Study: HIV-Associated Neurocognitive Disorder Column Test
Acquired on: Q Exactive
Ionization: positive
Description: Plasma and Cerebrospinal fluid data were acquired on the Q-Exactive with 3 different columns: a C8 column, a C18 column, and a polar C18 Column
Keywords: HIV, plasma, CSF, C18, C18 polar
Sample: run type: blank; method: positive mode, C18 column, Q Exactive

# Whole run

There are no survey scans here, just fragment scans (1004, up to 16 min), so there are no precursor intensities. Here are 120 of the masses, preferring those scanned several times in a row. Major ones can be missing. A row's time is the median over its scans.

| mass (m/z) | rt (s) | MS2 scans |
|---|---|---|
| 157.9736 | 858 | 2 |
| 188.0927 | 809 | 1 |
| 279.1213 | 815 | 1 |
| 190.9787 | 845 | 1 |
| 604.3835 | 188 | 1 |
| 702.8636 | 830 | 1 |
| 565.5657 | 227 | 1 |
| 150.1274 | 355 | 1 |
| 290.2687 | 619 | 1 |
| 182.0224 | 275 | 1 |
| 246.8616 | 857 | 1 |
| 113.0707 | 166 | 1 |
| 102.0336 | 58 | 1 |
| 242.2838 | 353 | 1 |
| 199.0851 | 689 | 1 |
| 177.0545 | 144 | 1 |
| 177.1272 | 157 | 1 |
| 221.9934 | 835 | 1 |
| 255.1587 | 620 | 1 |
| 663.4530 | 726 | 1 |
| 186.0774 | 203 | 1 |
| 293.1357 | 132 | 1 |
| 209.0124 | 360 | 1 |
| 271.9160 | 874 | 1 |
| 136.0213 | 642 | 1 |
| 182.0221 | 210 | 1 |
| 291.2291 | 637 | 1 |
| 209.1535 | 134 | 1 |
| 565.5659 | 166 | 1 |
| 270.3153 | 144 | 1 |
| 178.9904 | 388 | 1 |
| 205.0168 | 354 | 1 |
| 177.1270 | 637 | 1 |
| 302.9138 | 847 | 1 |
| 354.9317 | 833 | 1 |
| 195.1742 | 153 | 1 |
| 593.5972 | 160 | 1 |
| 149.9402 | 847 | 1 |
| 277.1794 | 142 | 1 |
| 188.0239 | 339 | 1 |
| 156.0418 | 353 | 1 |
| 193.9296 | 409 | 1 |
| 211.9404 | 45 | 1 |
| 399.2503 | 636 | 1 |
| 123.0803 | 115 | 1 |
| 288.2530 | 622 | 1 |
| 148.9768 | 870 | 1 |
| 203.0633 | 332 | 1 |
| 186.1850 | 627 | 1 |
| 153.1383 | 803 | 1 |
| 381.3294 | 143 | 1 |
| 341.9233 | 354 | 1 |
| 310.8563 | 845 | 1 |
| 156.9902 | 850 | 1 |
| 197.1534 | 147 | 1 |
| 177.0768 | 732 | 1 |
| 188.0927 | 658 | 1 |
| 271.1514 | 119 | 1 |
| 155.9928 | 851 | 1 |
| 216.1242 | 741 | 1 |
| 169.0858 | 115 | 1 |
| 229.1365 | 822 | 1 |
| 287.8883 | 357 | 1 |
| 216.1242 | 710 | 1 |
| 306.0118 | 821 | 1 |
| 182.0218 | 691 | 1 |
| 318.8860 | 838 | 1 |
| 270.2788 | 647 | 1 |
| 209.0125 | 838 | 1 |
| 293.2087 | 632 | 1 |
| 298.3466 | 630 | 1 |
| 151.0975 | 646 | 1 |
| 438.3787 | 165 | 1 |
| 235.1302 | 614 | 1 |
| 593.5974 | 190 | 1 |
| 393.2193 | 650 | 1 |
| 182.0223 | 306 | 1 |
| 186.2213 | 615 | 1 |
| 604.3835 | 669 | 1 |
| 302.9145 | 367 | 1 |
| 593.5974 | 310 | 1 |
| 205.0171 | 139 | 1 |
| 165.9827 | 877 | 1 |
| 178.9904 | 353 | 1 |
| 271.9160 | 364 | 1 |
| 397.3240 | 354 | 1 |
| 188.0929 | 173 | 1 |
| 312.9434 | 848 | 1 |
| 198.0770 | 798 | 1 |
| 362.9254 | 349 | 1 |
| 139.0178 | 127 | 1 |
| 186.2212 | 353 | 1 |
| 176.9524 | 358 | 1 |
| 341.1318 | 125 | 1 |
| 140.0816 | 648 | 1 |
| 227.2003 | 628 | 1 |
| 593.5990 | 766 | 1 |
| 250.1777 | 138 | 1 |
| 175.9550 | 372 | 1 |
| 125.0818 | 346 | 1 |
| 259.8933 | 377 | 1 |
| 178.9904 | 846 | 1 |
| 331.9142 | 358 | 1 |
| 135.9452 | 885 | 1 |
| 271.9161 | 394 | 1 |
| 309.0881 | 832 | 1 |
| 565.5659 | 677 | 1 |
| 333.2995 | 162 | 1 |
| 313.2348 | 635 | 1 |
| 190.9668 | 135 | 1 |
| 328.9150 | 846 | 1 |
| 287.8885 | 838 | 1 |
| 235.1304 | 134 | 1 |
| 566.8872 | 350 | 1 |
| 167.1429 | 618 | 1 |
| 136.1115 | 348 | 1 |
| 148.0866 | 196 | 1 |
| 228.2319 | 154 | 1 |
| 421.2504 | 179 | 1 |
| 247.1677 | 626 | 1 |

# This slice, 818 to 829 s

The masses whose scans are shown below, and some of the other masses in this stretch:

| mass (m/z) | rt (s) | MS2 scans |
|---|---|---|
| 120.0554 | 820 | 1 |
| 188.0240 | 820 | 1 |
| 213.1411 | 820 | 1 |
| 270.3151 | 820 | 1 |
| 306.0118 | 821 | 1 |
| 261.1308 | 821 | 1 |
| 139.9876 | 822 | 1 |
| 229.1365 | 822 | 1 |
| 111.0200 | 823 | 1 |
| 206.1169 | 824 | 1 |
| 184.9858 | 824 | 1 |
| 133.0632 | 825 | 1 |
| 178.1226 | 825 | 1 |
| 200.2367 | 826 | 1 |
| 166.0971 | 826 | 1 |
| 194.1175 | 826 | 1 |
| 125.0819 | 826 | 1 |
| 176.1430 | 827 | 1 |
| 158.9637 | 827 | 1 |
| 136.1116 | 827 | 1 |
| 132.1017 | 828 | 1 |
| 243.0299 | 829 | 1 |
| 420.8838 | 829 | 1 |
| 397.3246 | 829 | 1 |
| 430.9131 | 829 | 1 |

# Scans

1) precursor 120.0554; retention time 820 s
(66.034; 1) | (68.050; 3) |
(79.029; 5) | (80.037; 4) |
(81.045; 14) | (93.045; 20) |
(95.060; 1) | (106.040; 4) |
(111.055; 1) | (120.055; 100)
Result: Assigned product ions: 106.040 C5H4N3+, 93.045 C5H5N2+, 81.045 C4H5N2+, 79.029 C4H3N2+, 66.034 C4H4N+. Ion formula C6H6N3+; adduct and structure open. Estimated probability 1.00.

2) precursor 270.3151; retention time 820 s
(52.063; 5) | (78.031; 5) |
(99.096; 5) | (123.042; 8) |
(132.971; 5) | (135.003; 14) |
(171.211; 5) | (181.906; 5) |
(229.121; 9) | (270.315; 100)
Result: Ion formula C18H40N+; adduct and structure open.

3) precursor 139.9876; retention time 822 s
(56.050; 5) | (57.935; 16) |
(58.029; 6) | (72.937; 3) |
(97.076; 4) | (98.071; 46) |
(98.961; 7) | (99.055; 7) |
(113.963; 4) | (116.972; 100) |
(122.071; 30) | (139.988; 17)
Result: Likely nickel adduct ion: NiC4H6N2+. Estimated probability 0.60.

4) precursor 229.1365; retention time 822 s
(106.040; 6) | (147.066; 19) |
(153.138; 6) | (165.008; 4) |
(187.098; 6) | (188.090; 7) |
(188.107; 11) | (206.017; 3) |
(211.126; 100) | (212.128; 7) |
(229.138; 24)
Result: Mass differences fit H2O to 211.126. Assigned product ions: 211.126 C11H19N2S+, 153.138 C9H17N2+. Best ion formula, uncertain: C11H21N2OS+. Estimated probability 0.65.

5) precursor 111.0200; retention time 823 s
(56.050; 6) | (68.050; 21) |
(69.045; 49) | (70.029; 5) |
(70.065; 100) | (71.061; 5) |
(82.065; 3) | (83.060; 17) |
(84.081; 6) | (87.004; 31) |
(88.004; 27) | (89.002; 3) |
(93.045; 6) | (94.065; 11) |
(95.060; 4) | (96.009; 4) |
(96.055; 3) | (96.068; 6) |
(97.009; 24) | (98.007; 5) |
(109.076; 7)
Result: No annotation.

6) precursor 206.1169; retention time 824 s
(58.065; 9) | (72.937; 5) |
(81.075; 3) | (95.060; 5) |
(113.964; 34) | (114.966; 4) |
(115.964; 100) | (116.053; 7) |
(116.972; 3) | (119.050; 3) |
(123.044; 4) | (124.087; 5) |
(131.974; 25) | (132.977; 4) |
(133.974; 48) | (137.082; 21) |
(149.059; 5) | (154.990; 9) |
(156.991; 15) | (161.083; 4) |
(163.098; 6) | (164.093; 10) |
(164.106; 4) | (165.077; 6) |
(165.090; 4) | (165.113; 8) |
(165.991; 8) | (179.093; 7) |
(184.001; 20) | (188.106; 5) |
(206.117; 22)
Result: Best ion formula, uncertain: C12H16NO2+. The call may need more than this one scan. Much of the strong signal is not assigned to this ion.

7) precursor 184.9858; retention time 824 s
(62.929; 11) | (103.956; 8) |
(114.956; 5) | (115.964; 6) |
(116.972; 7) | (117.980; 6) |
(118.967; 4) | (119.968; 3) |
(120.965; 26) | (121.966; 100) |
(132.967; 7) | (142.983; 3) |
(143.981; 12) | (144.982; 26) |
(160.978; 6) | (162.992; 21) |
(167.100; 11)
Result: Likely inorganic or metal-containing ion. Estimated probability 0.80.

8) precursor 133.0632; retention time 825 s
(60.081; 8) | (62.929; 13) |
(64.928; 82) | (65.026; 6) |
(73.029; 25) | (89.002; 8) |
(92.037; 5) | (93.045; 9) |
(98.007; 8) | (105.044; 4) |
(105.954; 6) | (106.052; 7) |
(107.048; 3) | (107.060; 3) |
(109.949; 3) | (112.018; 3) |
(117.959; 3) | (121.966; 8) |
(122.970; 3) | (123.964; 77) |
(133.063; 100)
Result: By mass alone: 93.045 C5H5N2+.

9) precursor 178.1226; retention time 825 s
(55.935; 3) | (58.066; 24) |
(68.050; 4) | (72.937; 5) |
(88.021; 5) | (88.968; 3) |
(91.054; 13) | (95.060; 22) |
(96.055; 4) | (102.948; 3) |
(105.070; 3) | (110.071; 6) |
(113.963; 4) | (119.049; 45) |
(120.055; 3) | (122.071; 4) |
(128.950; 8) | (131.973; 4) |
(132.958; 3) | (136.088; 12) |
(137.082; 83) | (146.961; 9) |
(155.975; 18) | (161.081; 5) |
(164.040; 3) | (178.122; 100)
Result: Mass differences fit C3H9N to 119.049. Fragments: 119.049 C8H7O+, 58.066 C3H8N+. C11H16NO+; most likely C11H16NO as [M]+. No structure assigned.

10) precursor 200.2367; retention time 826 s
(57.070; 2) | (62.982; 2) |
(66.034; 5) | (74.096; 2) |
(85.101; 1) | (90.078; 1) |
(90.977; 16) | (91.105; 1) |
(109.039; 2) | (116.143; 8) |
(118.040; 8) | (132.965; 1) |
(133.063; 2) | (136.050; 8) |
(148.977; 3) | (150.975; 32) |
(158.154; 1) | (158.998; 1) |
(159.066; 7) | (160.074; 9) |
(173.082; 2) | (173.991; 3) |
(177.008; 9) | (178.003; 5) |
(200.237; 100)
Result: Best ion formula, uncertain: C13H30N+. The call may need more than this one scan.

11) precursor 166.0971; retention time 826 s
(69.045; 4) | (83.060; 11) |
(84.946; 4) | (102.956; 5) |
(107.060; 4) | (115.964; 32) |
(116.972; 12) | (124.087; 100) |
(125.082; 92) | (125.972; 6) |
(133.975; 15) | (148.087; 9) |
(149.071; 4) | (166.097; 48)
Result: Mass differences fit C2H2O to 124.087. Peaks explained: 148.087 C8H10N3+, 124.087 C6H10N3+, 83.060 C4H7N2+. C8H12N3O+; most likely C8H11N3O as [M+H]+. No structure assigned.

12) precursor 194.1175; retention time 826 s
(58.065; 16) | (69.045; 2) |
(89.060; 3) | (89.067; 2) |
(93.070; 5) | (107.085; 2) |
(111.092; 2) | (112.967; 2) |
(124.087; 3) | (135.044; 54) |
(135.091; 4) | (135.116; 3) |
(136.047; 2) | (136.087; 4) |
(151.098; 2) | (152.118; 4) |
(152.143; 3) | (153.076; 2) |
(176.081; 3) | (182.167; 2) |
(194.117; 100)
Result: C11H16NO2+; most likely C11H15NO2 as [M+H]+. No structure assigned. Estimated probability 0.98.
Chance of each structure for C11H15NO2 [M+H]+:
1,3-Benzodioxolylbutanamine, CCC(N)Cc1ccc2c(c1)OCO2: 0.17
CNC(C)Cc1cccc(C(=O)O)c1 (in silico): 0.04
none of these: 0.79

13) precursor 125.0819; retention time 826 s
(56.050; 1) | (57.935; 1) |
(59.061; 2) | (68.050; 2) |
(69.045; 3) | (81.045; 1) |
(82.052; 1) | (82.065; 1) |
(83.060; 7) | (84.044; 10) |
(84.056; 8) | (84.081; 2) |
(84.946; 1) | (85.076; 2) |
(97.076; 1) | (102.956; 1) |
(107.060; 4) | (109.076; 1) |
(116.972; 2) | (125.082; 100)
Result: Fragment formulas: 84.056 C3H6N3+, 83.060 C4H7N2+, 69.045 C3H5N2+. Best ion formula, uncertain: C5H9N4+. Estimated probability 0.88.

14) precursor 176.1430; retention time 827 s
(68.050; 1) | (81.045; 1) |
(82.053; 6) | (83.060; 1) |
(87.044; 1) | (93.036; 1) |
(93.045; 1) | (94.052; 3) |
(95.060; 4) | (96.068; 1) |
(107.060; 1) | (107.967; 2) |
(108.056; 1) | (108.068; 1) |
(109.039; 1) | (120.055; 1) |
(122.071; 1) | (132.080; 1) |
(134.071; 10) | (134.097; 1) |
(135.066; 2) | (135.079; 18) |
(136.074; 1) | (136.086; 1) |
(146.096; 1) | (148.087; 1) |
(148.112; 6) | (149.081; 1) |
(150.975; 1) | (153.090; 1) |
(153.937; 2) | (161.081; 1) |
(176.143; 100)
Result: Mass differences fit C2H4 to 148.112. Best ion formula, uncertain: C12H18N+. The call may need more than this one scan.

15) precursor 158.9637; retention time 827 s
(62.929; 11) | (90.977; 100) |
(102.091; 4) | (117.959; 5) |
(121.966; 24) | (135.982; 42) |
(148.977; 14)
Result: Likely salt cluster ion. Estimated probability 0.80.

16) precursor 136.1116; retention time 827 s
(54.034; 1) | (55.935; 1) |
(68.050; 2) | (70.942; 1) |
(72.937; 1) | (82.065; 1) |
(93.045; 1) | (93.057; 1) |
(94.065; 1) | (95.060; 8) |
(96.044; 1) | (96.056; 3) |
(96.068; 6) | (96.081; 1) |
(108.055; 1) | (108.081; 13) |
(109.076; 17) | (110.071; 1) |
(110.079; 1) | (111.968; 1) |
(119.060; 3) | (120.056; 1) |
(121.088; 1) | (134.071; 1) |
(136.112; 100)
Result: Mass differences fit C2H4 to 108.081, C5H8 to 68.050. Ion formula C9H14N+; adduct and structure open.

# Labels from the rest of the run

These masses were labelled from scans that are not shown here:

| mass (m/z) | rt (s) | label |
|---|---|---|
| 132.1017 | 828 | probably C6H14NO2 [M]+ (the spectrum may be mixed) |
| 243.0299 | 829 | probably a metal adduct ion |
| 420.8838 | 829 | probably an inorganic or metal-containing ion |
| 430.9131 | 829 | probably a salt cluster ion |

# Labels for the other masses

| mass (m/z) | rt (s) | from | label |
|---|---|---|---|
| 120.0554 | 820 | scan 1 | C6H6N3+ |
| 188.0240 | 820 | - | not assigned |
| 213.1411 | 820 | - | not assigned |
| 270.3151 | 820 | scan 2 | probably C18H40N+ |
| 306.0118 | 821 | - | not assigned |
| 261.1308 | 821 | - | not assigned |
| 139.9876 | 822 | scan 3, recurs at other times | probably a nickel adduct ion (perhaps background, or a peak's tail) |
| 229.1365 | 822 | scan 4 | tentatively C11H21N2OS+ |
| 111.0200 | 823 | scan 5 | not assigned |
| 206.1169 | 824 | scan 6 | tentatively C12H16NO2+ (the spectrum may be mixed) |
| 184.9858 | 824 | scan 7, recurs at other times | probably an inorganic or metal-containing ion (perhaps background, or a peak's tail) |
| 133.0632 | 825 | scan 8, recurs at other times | not assigned (perhaps background, or a peak's tail) |
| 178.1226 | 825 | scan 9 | probably C11H16NO [M]+ |
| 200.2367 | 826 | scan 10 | tentatively C13H30N+ |
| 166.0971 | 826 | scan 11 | probably C8H11N3O [M+H]+ |
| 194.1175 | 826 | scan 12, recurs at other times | probably C11H15NO2 [M+H]+ (perhaps background, or a peak's tail) |
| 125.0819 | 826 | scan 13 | tentatively C5H9N4+ |
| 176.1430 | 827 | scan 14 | tentatively C12H18N+ |
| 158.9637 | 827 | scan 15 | probably a salt cluster ion |
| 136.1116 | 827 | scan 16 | probably C9H14N+ |
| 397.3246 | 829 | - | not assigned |